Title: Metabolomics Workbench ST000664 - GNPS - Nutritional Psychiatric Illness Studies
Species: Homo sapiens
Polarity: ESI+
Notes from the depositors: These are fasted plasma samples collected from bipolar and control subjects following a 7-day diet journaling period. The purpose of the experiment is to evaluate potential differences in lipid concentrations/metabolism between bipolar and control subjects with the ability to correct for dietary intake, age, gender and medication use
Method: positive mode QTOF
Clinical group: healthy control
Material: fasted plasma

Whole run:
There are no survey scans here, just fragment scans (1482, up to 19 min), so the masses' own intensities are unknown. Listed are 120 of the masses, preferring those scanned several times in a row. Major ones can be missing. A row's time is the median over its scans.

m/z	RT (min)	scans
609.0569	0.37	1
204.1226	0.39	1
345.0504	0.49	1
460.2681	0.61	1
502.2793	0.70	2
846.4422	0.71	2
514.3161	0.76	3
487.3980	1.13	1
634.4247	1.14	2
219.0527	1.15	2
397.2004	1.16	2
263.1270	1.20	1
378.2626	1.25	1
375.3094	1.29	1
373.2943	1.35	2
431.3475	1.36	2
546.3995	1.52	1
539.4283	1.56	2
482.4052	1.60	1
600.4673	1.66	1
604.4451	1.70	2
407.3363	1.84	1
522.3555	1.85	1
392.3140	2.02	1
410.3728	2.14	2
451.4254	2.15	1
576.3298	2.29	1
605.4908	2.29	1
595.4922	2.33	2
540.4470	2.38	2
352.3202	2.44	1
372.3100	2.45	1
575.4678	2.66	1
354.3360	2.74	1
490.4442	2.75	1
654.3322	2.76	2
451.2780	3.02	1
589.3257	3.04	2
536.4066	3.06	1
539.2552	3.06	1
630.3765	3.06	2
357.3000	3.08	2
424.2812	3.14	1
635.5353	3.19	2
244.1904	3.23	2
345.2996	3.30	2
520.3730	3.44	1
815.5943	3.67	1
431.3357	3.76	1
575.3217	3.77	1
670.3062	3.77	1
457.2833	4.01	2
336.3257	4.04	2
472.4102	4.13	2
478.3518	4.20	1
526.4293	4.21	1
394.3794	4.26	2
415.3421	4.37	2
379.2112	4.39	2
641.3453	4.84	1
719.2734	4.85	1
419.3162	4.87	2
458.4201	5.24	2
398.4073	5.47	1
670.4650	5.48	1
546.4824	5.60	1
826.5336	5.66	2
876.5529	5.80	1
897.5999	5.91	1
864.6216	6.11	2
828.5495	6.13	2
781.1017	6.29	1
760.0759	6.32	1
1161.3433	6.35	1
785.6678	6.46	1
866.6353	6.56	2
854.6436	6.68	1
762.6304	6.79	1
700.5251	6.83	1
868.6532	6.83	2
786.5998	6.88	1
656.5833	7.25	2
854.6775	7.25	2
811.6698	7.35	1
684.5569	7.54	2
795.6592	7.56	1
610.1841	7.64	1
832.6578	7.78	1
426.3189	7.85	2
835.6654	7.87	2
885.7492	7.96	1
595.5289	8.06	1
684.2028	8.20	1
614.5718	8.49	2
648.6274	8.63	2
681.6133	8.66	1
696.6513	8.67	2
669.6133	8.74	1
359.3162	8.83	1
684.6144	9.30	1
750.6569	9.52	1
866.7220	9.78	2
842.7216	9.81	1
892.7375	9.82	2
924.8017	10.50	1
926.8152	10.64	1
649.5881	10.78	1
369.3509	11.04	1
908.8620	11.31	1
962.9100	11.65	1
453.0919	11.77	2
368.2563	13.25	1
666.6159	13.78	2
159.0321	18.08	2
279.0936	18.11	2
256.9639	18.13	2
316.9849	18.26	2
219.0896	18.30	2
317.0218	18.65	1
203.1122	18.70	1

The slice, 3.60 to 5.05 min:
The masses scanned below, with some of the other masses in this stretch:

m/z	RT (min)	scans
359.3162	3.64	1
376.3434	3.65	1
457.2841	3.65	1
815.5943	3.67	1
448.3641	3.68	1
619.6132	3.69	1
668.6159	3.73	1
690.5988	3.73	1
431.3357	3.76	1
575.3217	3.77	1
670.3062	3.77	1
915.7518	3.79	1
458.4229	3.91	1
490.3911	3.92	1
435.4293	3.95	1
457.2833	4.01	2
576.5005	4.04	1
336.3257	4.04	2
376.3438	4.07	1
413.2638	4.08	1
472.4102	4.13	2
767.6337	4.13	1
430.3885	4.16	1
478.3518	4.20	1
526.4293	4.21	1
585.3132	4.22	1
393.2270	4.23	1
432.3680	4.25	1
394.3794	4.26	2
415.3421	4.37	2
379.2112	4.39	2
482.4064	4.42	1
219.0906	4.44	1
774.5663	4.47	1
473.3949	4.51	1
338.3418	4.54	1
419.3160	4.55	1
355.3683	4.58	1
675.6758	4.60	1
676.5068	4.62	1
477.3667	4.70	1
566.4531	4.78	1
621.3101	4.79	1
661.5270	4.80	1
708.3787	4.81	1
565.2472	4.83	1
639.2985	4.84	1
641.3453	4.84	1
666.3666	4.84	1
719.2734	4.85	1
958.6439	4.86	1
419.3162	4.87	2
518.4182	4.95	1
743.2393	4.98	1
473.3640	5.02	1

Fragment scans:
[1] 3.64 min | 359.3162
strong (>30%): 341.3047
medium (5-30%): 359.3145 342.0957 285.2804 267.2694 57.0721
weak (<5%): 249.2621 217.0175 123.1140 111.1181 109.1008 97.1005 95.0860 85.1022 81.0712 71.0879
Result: Level 3: C21H42O4 | [M+H]+ | MG 18:0 or isomer.
Assigned peaks:
- 359.3145 C21H43O4+ (precursor)
- 341.3047 C21H41O3+ (H2O lost)
- 285.2804 C18H37O2+ (C3H6O2 lost)
- 267.2694 C18H35O+ (C3H8O3 lost)
- 111.1181 C8H15+
- 109.1008 C8H13+
- 97.1005 C7H13+
- 95.0860 C7H11+
- 85.1022 C6H13+

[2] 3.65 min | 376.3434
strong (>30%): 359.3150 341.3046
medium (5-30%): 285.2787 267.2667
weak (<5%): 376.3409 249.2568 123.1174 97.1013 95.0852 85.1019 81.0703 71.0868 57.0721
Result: Elutes with scan 1, and the two masses fit one molecule, C21H42O4, as [M+H]+ there and [M+NH4]+ here. So this ion is probably C21H46NO4+.
Assigned peaks:
- 376.3409 C21H46NO4+ (precursor)
- 359.3150 C21H43O4+ (NH3 lost)
- 341.3046 C21H41O3+ (H2O + NH3 lost)
- 285.2787 C18H37O2+ (C3H9NO2 lost)
- 267.2667 C18H35O+

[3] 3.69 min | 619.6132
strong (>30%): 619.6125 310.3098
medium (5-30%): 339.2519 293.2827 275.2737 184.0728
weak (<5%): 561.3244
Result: Ion formula C40H79N2O2+; adduct and structure open. (p = 0.95).
Assigned peaks:
- 619.6125 C40H79N2O2+ (precursor)
- 310.3098 C20H40NO+
- 293.2827 C20H37O+
- 275.2737 C20H35+

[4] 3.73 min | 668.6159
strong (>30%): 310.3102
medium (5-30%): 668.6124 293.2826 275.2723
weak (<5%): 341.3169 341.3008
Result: Ion formula C41H82NO5+; adduct and structure open. (p = 0.98).
Assigned peaks:
- 668.6124 C41H82NO5+ (precursor)
- 310.3102 C20H40NO+
- 293.2826 C20H37O+
- 275.2723 C20H35+

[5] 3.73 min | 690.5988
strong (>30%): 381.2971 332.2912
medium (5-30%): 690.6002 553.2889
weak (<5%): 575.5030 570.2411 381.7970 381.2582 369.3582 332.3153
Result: Ion formula C41H81NNaO5+; adduct and structure open. This ion alone may not settle the call. (p = 0.96).
Assigned peaks:
- 690.6002 C41H81NNaO5+ (precursor)
- 381.2971 C21H42NaO4+
- 332.3153 C19H42NO3+
- 332.2912 C20H39NNaO+

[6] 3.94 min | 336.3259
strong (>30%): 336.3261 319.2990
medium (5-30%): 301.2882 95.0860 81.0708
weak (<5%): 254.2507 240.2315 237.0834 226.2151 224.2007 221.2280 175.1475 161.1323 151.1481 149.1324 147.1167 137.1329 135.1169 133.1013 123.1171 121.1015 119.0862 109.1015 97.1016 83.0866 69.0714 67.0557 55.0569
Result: Ion formula C22H42NO+; adduct and structure open. (p = 0.99).
Assigned peaks:
- 336.3261 C22H42NO+ (precursor)
- 319.2990 C22H39O+ (NH3 lost)
- 301.2882 C22H37+ (H2O + NH3 lost)
- 135.1169 C10H15+
- 133.1013 C10H13+
- 123.1171 C9H15+
- 121.1015 C9H13+
- 109.1015 C8H13+
- 97.1016 C7H13+
- 95.0860 C7H11+
- 83.0866 C6H11+
- 81.0708 C6H9+

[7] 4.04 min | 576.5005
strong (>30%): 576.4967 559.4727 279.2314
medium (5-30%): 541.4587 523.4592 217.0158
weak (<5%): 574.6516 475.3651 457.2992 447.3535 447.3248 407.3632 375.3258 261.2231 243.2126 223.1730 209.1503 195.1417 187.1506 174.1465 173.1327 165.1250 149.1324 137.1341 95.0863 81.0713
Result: Likely formula C36H62O4 ([M+NH4]+, ion C36H66NO4+). (p = 0.96).
Assigned peaks:
- 576.4967 C36H66NO4+ (precursor)
- 559.4727 C36H63O4+ (NH3 lost)
- 541.4587 C36H61O3+ (H2O + NH3 lost)
- 279.2314 C18H31O2+

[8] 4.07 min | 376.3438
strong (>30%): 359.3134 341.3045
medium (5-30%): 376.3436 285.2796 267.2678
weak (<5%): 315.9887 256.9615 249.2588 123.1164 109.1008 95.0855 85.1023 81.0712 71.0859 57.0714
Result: Likely formula C21H42O4 ([M+NH4]+, ion C21H46NO4+). (p = 1.00). Likely class: Glycerolipids.
Assigned peaks:
- 376.3436 C21H46NO4+ (precursor)
- 341.3045 C21H41O3+ (H2O + NH3 lost)
- 285.2796 C18H37O2+ (C3H9NO2 lost)
- 267.2678 C18H35O+
- 95.0855 C7H11+

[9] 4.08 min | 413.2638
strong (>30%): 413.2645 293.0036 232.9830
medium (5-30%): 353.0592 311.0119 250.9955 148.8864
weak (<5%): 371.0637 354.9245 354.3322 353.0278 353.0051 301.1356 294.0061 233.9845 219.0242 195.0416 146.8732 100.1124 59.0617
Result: Best ion formula, uncertain: C24H38NaO4+. Much of the strong signal is not assigned to this ion.

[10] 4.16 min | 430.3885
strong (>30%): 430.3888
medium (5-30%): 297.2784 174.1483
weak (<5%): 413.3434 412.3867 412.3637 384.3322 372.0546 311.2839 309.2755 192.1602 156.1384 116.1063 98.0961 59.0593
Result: Likely formula C25H51NO4 ([M+H]+, ion C25H52NO4+). (p = 0.97).
Ranked candidates for C25H51NO4 [M+H]+:
- CCCCCCCCCCCCCCCC(=O)OC(C)CN(CC(C)O)CC(C)O (in silico) (0.17)
- other (0.83)
Assigned peaks:
- 430.3888 C25H52NO4+ (precursor)
- 297.2784 C19H37O2+
- 174.1483 C9H20NO2+
- 156.1384 C9H18NO+
- 116.1063 C6H14NO+
- 98.0961 C6H12N+

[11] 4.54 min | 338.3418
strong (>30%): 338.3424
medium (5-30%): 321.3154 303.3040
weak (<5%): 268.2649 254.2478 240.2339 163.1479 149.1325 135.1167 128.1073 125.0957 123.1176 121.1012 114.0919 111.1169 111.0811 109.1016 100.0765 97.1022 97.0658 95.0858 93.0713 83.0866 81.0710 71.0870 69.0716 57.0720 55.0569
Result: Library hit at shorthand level: FA 22:1 amide | C22H43NO | [M+H]+.
Assigned peaks:
- 338.3424 C22H44NO+ (precursor)
- 321.3154 C22H41O+ (NH3 lost)
- 303.3040 C22H39+ (H2O + NH3 lost)
- 268.2649 C17H34NO+ (C5H10 lost)
- 254.2478 C16H32NO+ (C6H12 lost)
- 240.2339 C15H30NO+ (C7H14 lost)
- 163.1479 C12H19+
- 149.1325 C11H17+
- 135.1167 C10H15+
- 128.1073 C7H14NO+
- 125.0957 C8H13O+
- 123.1176 C9H15+
- 121.1012 C9H13+
- 114.0919 C6H12NO+
- 111.1169 C8H15+
- 111.0811 C7H11O+
- 109.1016 C8H13+
- 100.0765 C5H10NO+
- 97.1022 C7H13+
- 97.0658 C6H9O+
- 95.0858 C7H11+
- 83.0866 C6H11+
- 81.0710 C6H9+

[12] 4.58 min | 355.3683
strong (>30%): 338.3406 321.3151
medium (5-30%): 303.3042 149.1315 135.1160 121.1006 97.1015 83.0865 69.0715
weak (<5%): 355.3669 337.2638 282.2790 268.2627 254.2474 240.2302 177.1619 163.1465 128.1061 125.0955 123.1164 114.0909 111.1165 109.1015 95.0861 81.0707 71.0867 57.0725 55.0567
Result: Elutes with scan 11, and the two masses fit one molecule, C22H43NO, as [M+H]+ there and [M+NH4]+ here. So this ion is probably C22H47N2O+.
Assigned peaks:
- 355.3669 C22H47N2O+ (precursor)
- 338.3406 C22H44NO+ (NH3 lost)
- 149.1315 C11H17+
- 135.1160 C10H15+
- 121.1006 C9H13+
- 97.1015 C7H13+
- 95.0861 C7H11+
- 83.0865 C6H11+
- 81.0707 C6H9+

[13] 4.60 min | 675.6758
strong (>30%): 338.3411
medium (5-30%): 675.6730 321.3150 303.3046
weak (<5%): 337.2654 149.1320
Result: Appears at about the same time as scan 11, and the two masses fit one molecule, C22H43NO, as [M+H]+ there and [2M+H]+ here. The ion is then C44H87N2O2+.
Assigned peaks:
- 675.6730 C44H87N2O2+ (precursor)
- 338.3411 C22H44NO+
- 321.3150 C22H41O+
- 303.3046 C22H39+

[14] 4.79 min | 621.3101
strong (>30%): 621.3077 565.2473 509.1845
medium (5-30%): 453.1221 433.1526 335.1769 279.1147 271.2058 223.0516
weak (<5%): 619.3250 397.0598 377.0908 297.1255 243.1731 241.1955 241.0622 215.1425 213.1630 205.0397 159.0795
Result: Likely formula C33H50O7P2 ([M+H]+, ion C33H51O7P2+). (p = 0.95). Likely class: Benzene and substituted derivatives.
Assigned peaks:
- 621.3077 C33H51O7P2+ (precursor)
- 565.2473 C29H43O7P2+ (C4H8 lost)
- 509.1845 C25H35O7P2+
- 453.1221 C21H27O7P2+
- 433.1526 C19H31O7P2+
- 397.0598 C17H19O7P2+
- 279.1147 C15H20O3P+
- 271.2058 C19H27O+
- 223.0516 C11H12O3P+
- 215.1425 C15H19O+

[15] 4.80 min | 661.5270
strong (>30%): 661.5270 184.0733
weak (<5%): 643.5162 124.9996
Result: Likely formula C36H73N2O6P ([M+H]+, ion C36H74N2O6P+). (p = 0.99). Likely class: Sphingolipids.
Assigned peaks:
- 661.5270 C36H74N2O6P+ (precursor)
- 184.0733 C5H15NO4P+

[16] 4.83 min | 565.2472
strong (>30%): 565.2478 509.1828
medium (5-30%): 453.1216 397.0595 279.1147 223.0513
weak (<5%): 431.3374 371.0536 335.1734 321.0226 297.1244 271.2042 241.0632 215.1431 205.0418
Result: Best ion formula, uncertain: C29H43O7P2+. (p = 0.58).
Assigned peaks:
- 565.2478 C29H43O7P2+ (precursor)
- 509.1828 C25H35O7P2+ (C4H8 lost)
- 453.1216 C21H27O7P2+
- 397.0595 C17H19O7P2+
- 335.1734 C12H33O6P2+
- 279.1147 C15H20O3P+
- 271.2042 C19H27O+
- 215.1431 C15H19O+

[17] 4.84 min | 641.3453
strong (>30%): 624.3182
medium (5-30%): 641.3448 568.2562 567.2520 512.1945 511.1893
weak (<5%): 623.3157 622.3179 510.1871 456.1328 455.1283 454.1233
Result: Precursor loses NH3 to 624.3182.

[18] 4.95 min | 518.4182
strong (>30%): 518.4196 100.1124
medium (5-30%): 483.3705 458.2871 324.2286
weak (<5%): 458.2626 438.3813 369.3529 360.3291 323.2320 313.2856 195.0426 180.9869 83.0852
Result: Low-mass fragments fit 100.1124 C6H14N+, 83.0852 C6H11+.

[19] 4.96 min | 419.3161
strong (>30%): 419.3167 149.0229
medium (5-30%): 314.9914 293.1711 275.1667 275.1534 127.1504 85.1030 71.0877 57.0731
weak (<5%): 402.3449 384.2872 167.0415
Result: Best ion formula, uncertain: C26H43O4+. The call may need more than this one scan.

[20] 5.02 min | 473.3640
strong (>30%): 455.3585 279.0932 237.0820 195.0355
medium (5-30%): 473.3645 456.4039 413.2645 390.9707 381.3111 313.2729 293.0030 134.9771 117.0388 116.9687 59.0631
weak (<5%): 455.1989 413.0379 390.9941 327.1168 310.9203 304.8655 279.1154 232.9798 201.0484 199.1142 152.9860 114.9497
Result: Ion formula C30H49O4+; adduct and structure open. Much of the strong signal is not assigned to this ion.

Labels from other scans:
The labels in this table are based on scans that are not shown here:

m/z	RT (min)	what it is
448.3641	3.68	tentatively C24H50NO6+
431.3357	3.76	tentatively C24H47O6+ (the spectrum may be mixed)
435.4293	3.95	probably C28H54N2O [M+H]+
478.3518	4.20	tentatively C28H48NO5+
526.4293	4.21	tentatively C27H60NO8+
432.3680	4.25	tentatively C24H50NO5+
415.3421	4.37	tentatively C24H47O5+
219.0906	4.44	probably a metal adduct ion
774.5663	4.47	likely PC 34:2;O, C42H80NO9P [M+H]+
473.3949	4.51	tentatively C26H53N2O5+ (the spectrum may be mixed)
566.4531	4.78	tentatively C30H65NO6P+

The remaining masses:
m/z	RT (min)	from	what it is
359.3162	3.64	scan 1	tentatively MG 18:0 or an isomer, C21H42O4 [M+H]+
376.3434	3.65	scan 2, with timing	probably [M+NH4]+ of the molecule that gives 359.3162 (tentatively MG 18:0 or an isomer)
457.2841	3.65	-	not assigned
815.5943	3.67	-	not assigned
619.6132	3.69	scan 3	C40H79N2O2+
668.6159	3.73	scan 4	C41H82NO5+
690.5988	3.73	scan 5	probably C41H81NNaO5+
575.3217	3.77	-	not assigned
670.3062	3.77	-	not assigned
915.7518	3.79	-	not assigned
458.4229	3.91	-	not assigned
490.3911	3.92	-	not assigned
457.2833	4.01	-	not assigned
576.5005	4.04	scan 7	probably C36H62O4 [M+NH4]+
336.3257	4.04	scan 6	C22H42NO+
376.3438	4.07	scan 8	probably C21H42O4 [M+NH4]+
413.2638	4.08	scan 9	tentatively C24H38NaO4+ (the spectrum may be mixed)
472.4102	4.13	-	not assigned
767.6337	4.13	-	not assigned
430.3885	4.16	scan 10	probably C25H51NO4 [M+H]+
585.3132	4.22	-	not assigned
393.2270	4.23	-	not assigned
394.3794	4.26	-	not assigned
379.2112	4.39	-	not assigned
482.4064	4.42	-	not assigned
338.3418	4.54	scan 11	putatively FA 22:1 amide, C22H43NO [M+H]+, usually a lab contaminant
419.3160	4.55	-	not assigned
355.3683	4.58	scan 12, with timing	probably [M+NH4]+ of the molecule that gives 338.3418 (putatively FA 22:1 amide), usually a lab contaminant
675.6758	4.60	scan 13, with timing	probably [2M+H]+ of the molecule that gives 338.3418 (putatively FA 22:1 amide), usually a lab contaminant
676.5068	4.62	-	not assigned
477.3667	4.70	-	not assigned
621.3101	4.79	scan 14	probably C33H50O7P2 [M+H]+
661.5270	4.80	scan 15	probably C36H73N2O6P [M+H]+
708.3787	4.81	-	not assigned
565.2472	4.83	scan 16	tentatively C29H43O7P2+
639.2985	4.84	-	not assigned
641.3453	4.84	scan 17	not assigned
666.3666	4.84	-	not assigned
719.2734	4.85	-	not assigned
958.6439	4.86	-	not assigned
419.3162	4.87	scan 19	tentatively C26H43O4+
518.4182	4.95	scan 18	not assigned
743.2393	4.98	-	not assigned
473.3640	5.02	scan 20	probably C30H49O4+ (the spectrum may be mixed)

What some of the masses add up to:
- At 3.64 min, 2 masses probably come from one molecule, tentatively MG 18:0 or an isomer (C21H42O4): 359.3162 [M+H]+ and 376.3434 [M+NH4]+.
- At 4.54 min, 3 masses probably come from one molecule, putatively FA 22:1 amide (C22H43NO), usually a lab contaminant: 338.3418 [M+H]+, 355.3683 [M+NH4]+ and 675.6758 [2M+H]+.